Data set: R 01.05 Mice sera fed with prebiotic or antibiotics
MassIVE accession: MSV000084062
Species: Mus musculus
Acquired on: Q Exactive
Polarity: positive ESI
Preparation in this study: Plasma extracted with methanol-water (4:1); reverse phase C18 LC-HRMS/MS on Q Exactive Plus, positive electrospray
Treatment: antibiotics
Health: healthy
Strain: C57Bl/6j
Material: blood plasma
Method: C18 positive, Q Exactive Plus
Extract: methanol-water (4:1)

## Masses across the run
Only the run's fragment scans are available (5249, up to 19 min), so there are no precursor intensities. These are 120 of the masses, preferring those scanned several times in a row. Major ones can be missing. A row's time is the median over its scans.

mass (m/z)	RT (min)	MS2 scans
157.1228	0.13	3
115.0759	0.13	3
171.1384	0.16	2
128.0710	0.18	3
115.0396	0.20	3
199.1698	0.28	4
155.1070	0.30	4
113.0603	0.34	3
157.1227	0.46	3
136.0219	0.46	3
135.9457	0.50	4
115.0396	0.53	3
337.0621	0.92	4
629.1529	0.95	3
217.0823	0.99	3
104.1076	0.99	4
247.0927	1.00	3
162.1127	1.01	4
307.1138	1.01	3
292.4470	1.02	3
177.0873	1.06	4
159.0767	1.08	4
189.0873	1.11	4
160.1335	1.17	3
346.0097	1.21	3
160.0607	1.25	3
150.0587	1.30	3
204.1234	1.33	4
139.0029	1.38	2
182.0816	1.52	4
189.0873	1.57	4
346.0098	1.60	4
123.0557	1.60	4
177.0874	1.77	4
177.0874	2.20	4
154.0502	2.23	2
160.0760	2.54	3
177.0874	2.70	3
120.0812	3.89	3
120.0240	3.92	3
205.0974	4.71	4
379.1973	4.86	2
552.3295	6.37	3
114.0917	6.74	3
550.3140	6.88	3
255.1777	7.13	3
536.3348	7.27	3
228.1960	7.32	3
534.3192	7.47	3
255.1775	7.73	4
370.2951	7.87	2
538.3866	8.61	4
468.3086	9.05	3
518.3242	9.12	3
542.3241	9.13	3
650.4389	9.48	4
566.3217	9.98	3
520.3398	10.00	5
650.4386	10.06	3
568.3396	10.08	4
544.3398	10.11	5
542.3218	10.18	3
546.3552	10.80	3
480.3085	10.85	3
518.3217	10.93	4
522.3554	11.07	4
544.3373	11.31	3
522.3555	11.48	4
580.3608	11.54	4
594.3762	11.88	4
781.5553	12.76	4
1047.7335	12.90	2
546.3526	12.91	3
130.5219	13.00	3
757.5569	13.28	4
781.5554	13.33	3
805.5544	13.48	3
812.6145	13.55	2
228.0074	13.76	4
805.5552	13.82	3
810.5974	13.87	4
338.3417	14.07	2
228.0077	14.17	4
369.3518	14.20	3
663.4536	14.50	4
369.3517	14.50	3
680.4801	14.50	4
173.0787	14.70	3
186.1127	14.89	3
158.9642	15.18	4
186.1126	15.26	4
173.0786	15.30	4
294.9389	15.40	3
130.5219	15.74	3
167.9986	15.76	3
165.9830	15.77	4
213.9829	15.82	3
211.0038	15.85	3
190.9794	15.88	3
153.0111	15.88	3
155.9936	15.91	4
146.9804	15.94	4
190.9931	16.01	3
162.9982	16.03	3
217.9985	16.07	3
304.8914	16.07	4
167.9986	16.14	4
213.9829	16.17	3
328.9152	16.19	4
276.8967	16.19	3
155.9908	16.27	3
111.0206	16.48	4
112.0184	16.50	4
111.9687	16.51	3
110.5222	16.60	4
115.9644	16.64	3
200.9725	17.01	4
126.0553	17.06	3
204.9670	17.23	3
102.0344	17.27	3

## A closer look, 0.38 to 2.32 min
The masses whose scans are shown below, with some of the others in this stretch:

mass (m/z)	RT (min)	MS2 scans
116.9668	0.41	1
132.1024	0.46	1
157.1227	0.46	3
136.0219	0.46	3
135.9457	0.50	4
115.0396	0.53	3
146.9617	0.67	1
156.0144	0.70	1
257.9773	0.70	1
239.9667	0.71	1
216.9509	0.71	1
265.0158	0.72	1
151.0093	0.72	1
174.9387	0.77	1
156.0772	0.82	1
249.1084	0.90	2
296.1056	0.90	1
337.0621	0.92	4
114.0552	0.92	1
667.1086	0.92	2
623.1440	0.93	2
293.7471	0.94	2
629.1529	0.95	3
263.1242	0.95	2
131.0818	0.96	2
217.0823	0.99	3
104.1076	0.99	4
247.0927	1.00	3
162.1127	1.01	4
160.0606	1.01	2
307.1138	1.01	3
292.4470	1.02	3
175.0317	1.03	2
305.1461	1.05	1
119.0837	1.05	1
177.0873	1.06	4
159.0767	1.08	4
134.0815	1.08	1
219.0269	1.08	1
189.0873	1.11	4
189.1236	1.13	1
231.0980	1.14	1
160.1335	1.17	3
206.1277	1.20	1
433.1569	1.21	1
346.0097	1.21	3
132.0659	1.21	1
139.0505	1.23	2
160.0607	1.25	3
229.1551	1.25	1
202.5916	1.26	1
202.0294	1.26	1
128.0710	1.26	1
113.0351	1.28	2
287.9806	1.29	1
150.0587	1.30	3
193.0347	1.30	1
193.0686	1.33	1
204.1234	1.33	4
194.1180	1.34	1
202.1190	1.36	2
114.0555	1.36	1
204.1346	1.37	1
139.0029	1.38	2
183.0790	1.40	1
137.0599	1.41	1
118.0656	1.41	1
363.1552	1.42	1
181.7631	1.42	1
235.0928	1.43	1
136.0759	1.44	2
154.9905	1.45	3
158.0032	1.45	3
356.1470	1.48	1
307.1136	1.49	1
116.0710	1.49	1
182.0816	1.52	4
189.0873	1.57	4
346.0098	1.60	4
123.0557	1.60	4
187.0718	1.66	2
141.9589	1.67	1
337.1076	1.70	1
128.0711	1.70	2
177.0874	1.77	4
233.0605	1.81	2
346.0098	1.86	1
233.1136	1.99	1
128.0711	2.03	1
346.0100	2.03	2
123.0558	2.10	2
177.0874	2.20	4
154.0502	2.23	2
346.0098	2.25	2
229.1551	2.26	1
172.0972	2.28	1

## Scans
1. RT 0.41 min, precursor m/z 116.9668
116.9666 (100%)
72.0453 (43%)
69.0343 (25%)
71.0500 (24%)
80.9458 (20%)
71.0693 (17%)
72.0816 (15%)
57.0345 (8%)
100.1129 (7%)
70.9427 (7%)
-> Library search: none. No confident formula. Losses from the precursor: 2 H2O to 80.9458.

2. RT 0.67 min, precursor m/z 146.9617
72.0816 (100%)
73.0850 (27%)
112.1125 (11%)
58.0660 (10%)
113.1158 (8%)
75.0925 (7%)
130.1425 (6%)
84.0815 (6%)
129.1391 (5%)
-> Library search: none. No confident formula.

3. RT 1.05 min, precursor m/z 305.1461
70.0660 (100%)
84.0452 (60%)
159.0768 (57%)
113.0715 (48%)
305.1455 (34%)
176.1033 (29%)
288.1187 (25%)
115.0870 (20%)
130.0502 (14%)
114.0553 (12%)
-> [M+H]+ of C11H20N4O6, probably gamma-glutamylcitrulline, NC(=O)NCCCC(NC(=O)CCC(N)C(=O)O)C(=O)O. Confidence 0.77. Class: Carboxylic acids and derivatives.
Candidates for C11H20N4O6 [M+H]+, with the chance of each: gamma-glutamylcitrulline, NC(=O)NCCCC(NC(=O)CCC(N)C(=O)O)C(=O)O: 0.77 | other: 0.23
Peaks: 305.1455 C11H21N4O6+ (precursor) | 176.1033 C6H14N3O3+ | 159.0768 C6H11N2O3+ | 130.0502 C5H8NO3+ | 115.0870 C5H11N2O+ | 114.0553 C5H8NO2+ | 113.0715 C5H9N2O+ | 84.0452 C4H6NO+ | 70.0660 C4H8N+

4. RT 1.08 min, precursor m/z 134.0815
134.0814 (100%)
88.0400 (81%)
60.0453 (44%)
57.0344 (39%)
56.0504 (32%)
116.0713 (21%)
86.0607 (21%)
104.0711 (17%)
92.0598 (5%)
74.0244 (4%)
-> Ion C5H12NO3+, likely [M+H]+ of C5H11NO3; structure open. Confidence 0.83.
Peaks: 134.0814 C5H12NO3+ (precursor) | 116.0713 C5H10NO2+ | 104.0711 C4H10NO2+ | 88.0400 C3H6NO2+ | 86.0607 C4H8NO+ | 74.0244 C2H4NO2+ | 60.0453 C2H6NO+ | 57.0344 C3H5O+ | 56.0504 C3H6N+

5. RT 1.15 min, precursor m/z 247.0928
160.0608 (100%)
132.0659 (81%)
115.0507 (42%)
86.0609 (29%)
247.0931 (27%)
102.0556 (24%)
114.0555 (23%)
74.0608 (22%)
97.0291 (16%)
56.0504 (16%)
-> Tentatively 5,6-Dihydrouridine, O=C1CCN(C2OC(CO)C(O)C2O)C(=O)N1 (C9H14N2O6, [M+H]+). Confidence 0.67.
Candidates, with the chance of each: 5,6-Dihydrouridine, O=C1CCN(C2OC(CO)C(O)C2O)C(=O)N1 as [M+H]+: 0.67 | NC(=O)CC(NC1OC(CO)C(O)C1O)C(=O)O as [M+H-H2O]+: 0.03 | other: 0.30
Peaks: 247.0931 C9H15N2O6+ (precursor) | 160.0608 C6H10NO4+ | 132.0659 C5H10NO3+ | 115.0507 C4H7N2O2+ | 114.0555 C5H8NO2+ | 102.0556 C4H8NO2+ | 97.0291 C5H5O2+ | 86.0609 C4H8NO+ | 74.0608 C3H8NO+ | 56.0504 C3H6N+

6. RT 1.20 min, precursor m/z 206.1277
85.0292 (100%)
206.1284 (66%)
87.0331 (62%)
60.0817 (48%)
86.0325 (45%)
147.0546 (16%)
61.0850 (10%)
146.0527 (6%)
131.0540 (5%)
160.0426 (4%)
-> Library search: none. No confident formula. Losses from the precursor: C3H9N to 147.0546.

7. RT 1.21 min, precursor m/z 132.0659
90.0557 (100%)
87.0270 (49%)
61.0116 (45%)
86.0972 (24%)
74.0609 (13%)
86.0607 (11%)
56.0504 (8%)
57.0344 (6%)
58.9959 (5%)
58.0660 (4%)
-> Best ion formula, uncertain: C5H10NO3+. May be an in-source fragment. Confidence 0.90.
Peaks: 90.0557 C3H8NO2+ | 86.0607 C4H8NO+ | 74.0609 C3H8NO+ | 58.0660 C3H8N+ | 57.0344 C3H5O+ | 56.0504 C3H6N+

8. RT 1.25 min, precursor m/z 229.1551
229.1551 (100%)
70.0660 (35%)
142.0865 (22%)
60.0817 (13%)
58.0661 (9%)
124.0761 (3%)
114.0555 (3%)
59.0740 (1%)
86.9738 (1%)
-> Composition C11H21N2O3+; not identified further. Confidence 0.99.
Candidates for C11H20N2O3 [M]+, with the chance of each: Tmap, CC(C(=O)N1CCCC1C(=O)[O-])[N+](C)(C)C: 0.60 | other: 0.40
Peaks: 229.1551 C11H21N2O3+ (precursor) | 142.0865 C7H12NO2+ | 124.0761 C7H10NO+ | 114.0555 C5H8NO2+ | 70.0660 C4H8N+ | 60.0817 C3H10N+ | 58.0661 C3H8N+

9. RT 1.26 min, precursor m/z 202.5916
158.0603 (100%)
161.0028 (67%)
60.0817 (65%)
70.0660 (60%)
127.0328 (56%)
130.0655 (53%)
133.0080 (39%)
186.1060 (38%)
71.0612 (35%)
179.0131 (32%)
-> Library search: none. No confident formula.

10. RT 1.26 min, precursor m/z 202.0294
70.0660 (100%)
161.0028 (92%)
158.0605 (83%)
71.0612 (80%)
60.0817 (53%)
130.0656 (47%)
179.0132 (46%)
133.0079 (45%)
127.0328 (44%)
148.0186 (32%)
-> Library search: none. No confident formula.

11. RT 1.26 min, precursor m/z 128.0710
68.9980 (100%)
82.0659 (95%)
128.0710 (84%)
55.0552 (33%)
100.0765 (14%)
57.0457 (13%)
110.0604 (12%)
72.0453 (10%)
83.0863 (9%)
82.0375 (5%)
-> Ion C6H10NO2+, likely [M+H]+ of C6H9NO2; structure open. Confidence 0.84.
Peaks: 128.0710 C6H10NO2+ (precursor) | 110.0604 C6H8NO+ | 100.0765 C5H10NO+ | 82.0659 C5H8N+ | 72.0453 C3H6NO+ | 68.9980 C3HO2+ | 55.0552 C4H7+

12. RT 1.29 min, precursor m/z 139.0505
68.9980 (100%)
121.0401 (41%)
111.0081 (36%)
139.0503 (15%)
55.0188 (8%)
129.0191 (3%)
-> Ion C6H7N2O2+, likely [M+H]+ of C6H6N2O2; structure open. Confidence 1.00.
Candidates for C6H6N2O2 [M+H]+, with the chance of each: 2-aminonicotinic acid, Nc1ncccc1C(=O)O: 0.17 | Urocanic acid, O=C(O)C=Cc1cnc[nH]1: 0.11 | 2-methanimidoyl-1H-pyrrole-3-carboxylic acid, N=Cc1[nH]ccc1C(=O)O: 0.04 | 1H-diazepine-4-carboxylic acid, O=C(O)C1=CC=CNN=C1: 0.04 | 1H-1,4-diazepine-6-carboxylic acid, O=C(O)C1=CNC=CN=C1: 0.04 | other: 0.60
Peaks: 139.0503 C6H7N2O2+ (precursor) | 121.0401 C6H5N2O+ | 68.9980 C3HO2+ | 55.0188 C3H3O+

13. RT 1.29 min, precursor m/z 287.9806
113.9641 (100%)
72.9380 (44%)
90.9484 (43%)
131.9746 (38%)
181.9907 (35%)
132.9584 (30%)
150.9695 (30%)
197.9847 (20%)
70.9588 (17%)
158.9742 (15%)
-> Reads as inorganic or metal-containing ion. Confidence 0.80.

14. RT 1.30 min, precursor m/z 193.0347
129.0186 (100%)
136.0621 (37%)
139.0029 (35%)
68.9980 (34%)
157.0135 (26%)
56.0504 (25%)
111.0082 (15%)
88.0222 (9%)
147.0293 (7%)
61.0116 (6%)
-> [M+H]+ of C6H8O7, probably Citric acid, O=C(O)CC(O)(CC(=O)O)C(=O)O. Confidence 0.72.
Candidates for C6H8O7 [M+H]+, with the chance of each: Citric acid, O=C(O)CC(O)(CC(=O)O)C(=O)O: 0.72 | 2-[(3R)-3,5,5-trihydroxy-2-oxooxolan-3-yl]acetic acid, O=C(O)CC1(O)CC(O)(O)OC1=O: 0.09 | 2-(dioxiran-3-ylmethyl)-2-hydroxybutanedioic acid, O=C(O)CC(O)(CC1OO1)C(=O)O: 0.09 | other: 0.10
Peaks: 157.0135 C6H5O5+ | 147.0293 C5H7O5+ | 129.0186 C5H5O4+ | 111.0082 C5H3O3+ | 68.9980 C3HO2+

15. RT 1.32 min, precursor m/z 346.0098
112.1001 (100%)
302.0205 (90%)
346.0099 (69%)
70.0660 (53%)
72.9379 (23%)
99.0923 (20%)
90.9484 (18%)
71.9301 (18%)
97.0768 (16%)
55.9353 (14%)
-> Reads as iron adduct ion (FeC10H14N2O8+). Confidence 0.67.

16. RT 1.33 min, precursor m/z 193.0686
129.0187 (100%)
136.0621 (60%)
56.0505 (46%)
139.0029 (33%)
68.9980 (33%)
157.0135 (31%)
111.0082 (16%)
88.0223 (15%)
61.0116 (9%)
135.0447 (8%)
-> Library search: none. No confident formula.

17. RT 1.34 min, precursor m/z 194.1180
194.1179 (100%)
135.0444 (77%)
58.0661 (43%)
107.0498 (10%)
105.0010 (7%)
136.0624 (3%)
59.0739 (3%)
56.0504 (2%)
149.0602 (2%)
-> Tentatively (4-carboxyphenyl)methyl-trimethylazanium, C[N+](C)(C)Cc1ccc(C(=O)O)cc1 (C11H16NO2, [M]+). Confidence 0.56.
Candidates for C11H16NO2 [M]+, with the chance of each: (4-carboxyphenyl)methyl-trimethylazanium, C[N+](C)(C)Cc1ccc(C(=O)O)cc1: 0.56 | (3-carboxyphenyl)methyl-trimethylazanium, C[N+](C)(C)Cc1cccc(C(=O)O)c1: 0.06 | other: 0.38
Peaks: 194.1179 C11H16NO2+ (precursor) | 135.0444 C8H7O2+ | 107.0498 C7H7O+ | 58.0661 C3H8N+

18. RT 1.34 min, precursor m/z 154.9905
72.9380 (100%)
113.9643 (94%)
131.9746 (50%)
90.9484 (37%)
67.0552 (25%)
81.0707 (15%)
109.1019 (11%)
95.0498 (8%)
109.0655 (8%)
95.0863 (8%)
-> Reads as iron adduct ion (FeC4H7N2O+). Confidence 0.95.

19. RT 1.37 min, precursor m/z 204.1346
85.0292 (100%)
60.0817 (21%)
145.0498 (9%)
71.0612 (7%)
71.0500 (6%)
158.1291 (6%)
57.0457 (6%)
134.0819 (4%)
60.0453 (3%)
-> Best ion formula, uncertain: C8H18N3O3+. Confidence 0.58.
Peaks: 158.1291 C7H16N3O+ | 85.0292 C4H5O2+ | 71.0612 C3H7N2+ | 71.0500 C4H7O+ | 60.0817 C3H10N+ | 57.0457 C2H5N2+

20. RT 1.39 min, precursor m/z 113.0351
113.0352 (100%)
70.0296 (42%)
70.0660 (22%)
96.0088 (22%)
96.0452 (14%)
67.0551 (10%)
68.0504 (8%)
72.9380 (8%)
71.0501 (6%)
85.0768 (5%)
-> Ion C4H5N2O2+, likely [M+H]+ of C4H4N2O2; structure open.

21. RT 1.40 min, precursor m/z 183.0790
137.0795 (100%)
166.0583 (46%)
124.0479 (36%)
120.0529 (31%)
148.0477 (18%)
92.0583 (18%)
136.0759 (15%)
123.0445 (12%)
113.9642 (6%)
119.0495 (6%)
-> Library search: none. No confident formula.

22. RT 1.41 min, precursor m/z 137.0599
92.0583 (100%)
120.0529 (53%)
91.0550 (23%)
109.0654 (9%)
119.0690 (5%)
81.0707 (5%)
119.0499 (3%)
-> Ion C8H9O2+, likely [M+H]+ of C8H8O2; structure open. Much of the strong signal is not assigned to this ion.

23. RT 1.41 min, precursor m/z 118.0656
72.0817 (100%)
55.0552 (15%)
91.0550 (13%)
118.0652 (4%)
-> Composition C8H8N+; not identified further. Much of the strong signal is not assigned to this ion.

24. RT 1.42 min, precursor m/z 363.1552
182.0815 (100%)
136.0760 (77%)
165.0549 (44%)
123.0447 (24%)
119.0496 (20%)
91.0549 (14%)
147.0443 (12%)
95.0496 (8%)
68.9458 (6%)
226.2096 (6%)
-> Composition C18H23N2O6+; not identified further. Confidence 1.00. Class: Carboxylic acids and derivatives.
Peaks: 182.0815 C9H12NO3+ | 165.0549 C9H9O3+ | 147.0443 C9H7O2+ | 136.0760 C8H10NO+ | 123.0447 C7H7O2+ | 119.0496 C8H7O+ | 95.0496 C6H7O+ | 91.0549 C7H7+

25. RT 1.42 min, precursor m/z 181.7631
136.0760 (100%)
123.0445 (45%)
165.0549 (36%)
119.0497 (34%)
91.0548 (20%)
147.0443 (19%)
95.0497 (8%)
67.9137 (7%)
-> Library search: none. No confident formula.

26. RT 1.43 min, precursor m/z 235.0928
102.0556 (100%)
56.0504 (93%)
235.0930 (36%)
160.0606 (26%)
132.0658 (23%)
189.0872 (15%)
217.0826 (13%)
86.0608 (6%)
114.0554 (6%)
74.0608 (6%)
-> [M+H]+ of C8H14N2O6, probably Ethylenediaminetriacetic acid, O=C(O)CNCCN(CC(=O)O)CC(=O)O. Confidence 0.71. Class: Carboxylic acids and derivatives.
Candidates for C8H14N2O6 [M+H]+, with the chance of each: Ethylenediaminetriacetic acid, O=C(O)CNCCN(CC(=O)O)CC(=O)O: 0.71 | other: 0.29
Peaks: 235.0930 C8H15N2O6+ (precursor) | 217.0826 C8H13N2O5+ | 189.0872 C7H13N2O4+ | 160.0606 C6H10NO4+ | 132.0658 C5H10NO3+ | 114.0554 C5H8NO2+ | 102.0556 C4H8NO2+ | 86.0608 C4H8NO+ | 74.0608 C3H8NO+ | 56.0504 C3H6N+

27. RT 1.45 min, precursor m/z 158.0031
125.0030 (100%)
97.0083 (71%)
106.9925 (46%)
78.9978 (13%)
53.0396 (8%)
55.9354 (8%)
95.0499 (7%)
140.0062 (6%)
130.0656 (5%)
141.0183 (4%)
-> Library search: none. No confident formula.

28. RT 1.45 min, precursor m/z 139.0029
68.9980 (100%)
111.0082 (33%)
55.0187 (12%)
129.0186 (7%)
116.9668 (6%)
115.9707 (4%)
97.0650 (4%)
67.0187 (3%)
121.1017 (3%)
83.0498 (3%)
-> Composition C6H3O4+; not identified further. Confidence 1.00.
Candidates for C6H4O5 [M+H-H2O]+, with the chance of each: 2-hydroxy-6-oxopyran-4-carboxylic acid, O=C(O)c1cc(O)oc(=O)c1: 0.05 | 4-hydroxy-6-oxopyran-3-carboxylic acid, O=C(O)c1coc(=O)cc1O: 0.05 | 4-hydroxy-6-oxopyran-2-carboxylic acid, O=C(O)c1cc(O)cc(=O)o1: 0.04 | other: 0.86
Peaks: 111.0082 C5H3O3+ | 68.9980 C3HO2+ | 55.0187 C3H3O+

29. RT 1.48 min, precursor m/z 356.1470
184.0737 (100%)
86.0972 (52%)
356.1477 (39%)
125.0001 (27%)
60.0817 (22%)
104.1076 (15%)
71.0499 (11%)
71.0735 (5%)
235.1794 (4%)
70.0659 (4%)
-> A weak lead: LPC 5:1;O, C13H26NO8P, [M+H]+. Confidence 0.89.
Peaks: 356.1477 C13H27NO8P+ (precursor) | 184.0737 C5H15NO4P+ | 125.0001 C2H6O4P+ | 104.1076 C5H14NO+ | 86.0972 C5H12N+ | 71.0499 C4H7O+ | 60.0817 C3H10N+

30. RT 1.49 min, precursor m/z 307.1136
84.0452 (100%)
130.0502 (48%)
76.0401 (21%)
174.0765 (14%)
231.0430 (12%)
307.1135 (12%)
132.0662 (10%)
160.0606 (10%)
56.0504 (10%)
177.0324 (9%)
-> Best ion formula, uncertain: C11H19N2O8+. Confidence 0.71.
Candidates for C11H18N2O8 [M+H]+, with the chance of each: CC(CN(CC(=O)O)CC(=O)O)N(CC(=O)O)CC(=O)O: 0.20 | CC(C(=O)O)N(CCN(CC(=O)O)CC(=O)O)CC(=O)O: 0.04 | other: 0.76
Peaks: 307.1135 C11H19N2O8+ (precursor) | 174.0765 C7H12NO4+ | 160.0606 C6H10NO4+ | 132.0662 C5H10NO3+ | 130.0502 C5H8NO3+ | 84.0452 C4H6NO+ | 76.0401 C2H6NO2+ | 56.0504 C3H6N+

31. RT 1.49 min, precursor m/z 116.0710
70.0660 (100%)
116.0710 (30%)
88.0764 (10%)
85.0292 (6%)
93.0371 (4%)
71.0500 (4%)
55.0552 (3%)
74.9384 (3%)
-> Tentatively Proline, O=C(O)C1CCCN1 (C5H9NO2, [M+H]+). Confidence 0.63.
Candidates for C5H9NO2 [M+H]+, with the chance of each: Proline, O=C(O)C1CCCN1: 0.63 | other: 0.37
Peaks: 116.0710 C5H10NO2+ (precursor) | 88.0764 C4H10NO+ | 85.0292 C4H5O2+ | 70.0660 C4H8N+

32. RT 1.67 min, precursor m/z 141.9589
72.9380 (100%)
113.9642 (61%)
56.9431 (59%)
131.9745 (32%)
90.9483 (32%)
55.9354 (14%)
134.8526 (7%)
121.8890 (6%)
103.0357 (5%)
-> Reads as inorganic or metal-containing ion. Confidence 0.80.

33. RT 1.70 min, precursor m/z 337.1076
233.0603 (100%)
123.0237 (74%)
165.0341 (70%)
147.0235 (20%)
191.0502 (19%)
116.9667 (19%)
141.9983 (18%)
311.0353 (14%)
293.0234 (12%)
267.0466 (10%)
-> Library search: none. No confident formula. Losses from the precursor: C6H10O4 to 191.0502.

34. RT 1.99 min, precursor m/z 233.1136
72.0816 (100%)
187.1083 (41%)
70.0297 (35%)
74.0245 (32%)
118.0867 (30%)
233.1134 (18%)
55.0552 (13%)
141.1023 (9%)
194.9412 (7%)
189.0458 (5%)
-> Ion C9H17N2O5+, likely [M+H]+ of C9H16N2O5; structure open. Confidence 0.96.
Candidates for C9H16N2O5 [M+H]+, with the chance of each: CC(C)C(NC(=O)CC(N)C(=O)O)C(=O)O: 0.46 | Aspartyl-Valine, CC(C)C(NC(=O)C(N)CC(=O)O)C(=O)O: 0.17 | other: 0.37
Peaks: 233.1134 C9H17N2O5+ (precursor) | 187.1083 C8H15N2O3+ | 141.1023 C7H13N2O+ | 118.0867 C5H12NO2+ | 74.0245 C2H4NO2+ | 72.0816 C4H10N+ | 70.0297 C3H4NO+ | 55.0552 C4H7+

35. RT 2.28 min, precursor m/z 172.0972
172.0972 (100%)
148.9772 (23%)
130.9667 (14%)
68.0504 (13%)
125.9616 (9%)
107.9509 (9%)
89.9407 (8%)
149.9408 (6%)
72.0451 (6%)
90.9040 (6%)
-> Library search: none. No confident formula.

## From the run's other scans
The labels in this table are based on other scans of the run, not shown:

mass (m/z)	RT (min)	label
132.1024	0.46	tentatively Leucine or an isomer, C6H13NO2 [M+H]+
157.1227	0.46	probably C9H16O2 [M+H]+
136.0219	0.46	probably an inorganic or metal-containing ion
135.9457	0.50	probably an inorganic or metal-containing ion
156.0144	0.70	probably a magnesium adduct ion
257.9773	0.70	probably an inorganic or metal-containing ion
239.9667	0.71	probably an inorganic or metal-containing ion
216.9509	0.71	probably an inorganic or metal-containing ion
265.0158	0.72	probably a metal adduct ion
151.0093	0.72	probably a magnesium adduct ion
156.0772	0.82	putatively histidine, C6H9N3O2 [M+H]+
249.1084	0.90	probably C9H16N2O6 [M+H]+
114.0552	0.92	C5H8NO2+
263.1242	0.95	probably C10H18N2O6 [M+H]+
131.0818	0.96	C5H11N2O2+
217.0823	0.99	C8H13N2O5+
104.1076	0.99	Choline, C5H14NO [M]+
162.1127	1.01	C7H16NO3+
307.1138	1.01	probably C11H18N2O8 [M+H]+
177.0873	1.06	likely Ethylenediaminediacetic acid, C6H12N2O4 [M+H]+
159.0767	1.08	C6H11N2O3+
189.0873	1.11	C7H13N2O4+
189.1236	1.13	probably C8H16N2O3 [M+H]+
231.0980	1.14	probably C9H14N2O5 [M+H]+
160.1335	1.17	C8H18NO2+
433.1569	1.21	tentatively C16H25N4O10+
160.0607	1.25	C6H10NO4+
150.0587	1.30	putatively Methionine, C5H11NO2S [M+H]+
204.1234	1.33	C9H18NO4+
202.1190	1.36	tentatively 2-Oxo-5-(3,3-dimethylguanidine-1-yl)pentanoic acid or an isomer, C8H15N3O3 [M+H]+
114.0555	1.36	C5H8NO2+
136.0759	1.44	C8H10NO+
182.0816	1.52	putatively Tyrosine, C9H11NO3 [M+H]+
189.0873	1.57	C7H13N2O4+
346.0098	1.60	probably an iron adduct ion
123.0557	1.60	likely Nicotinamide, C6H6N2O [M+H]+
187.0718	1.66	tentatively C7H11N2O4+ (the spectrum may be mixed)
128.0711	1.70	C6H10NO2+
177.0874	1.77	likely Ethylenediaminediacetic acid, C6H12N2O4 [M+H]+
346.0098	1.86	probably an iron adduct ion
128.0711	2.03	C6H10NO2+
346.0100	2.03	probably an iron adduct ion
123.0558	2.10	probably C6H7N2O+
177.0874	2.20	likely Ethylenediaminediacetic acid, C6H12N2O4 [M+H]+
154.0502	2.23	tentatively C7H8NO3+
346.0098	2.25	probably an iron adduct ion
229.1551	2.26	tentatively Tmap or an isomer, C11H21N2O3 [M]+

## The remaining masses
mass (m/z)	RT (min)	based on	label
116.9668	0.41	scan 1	unknown
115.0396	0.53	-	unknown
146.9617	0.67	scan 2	unknown
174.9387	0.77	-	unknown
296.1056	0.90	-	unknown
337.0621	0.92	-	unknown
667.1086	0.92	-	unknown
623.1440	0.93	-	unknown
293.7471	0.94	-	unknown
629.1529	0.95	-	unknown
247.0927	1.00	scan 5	tentatively 5,6-Dihydrouridine, C9H14N2O6 [M+H]+
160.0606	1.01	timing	probably [M+H-NH3]+ of the molecule that gives 177.0873 (likely Ethylenediaminediacetic acid)
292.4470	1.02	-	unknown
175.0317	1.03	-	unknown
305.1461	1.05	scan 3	likely gamma-glutamylcitrulline, C11H20N4O6 [M+H]+
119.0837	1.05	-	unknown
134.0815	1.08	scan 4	probably C5H11NO3 [M+H]+
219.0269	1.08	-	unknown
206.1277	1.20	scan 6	unknown
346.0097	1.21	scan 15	probably an iron adduct ion
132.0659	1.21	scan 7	tentatively C5H10NO3+
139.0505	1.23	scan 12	probably C6H6N2O2 [M+H]+
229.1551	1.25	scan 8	C11H21N2O3+
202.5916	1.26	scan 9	unknown
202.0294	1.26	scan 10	unknown
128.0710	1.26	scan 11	probably C6H9NO2 [M+H]+
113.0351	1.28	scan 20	probably C4H4N2O2 [M+H]+
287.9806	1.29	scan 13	probably an inorganic or metal-containing ion
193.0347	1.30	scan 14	likely Citric acid, C6H8O7 [M+H]+
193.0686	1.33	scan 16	unknown
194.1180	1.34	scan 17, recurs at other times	tentatively (4-carboxyphenyl)methyl-trimethylazanium, C11H16NO2 [M]+, usually a lab contaminant (perhaps background, or a peak's tail)
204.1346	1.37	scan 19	tentatively C8H18N3O3+
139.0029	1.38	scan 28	C6H3O4+
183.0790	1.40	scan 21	unknown
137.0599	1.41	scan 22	probably C8H8O2 [M+H]+ (the spectrum may be mixed)
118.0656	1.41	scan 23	probably C8H8N+ (the spectrum may be mixed)
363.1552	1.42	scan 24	C18H23N2O6+
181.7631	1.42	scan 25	unknown
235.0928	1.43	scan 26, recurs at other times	likely Ethylenediaminetriacetic acid, C8H14N2O6 [M+H]+ (perhaps background, or a peak's tail)
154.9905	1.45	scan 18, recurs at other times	probably an iron adduct ion (perhaps background, or a peak's tail)
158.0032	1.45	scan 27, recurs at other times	unknown (perhaps background, or a peak's tail)
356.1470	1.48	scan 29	tentatively LPC 5:1;O, C13H26NO8P [M+H]+
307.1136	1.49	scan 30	tentatively C11H19N2O8+
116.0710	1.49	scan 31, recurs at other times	tentatively Proline, C5H9NO2 [M+H]+ (perhaps background, or a peak's tail)
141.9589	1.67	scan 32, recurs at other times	probably an inorganic or metal-containing ion (perhaps background, or a peak's tail)
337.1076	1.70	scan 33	unknown
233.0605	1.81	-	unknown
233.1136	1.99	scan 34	probably C9H16N2O5 [M+H]+
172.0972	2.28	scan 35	unknown

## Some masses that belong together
- At 1.06 min, 2 masses probably come from one molecule, likely Ethylenediaminediacetic acid (C6H12N2O4): 177.0873 [M+H]+ and 160.0606 [M+H-NH3]+.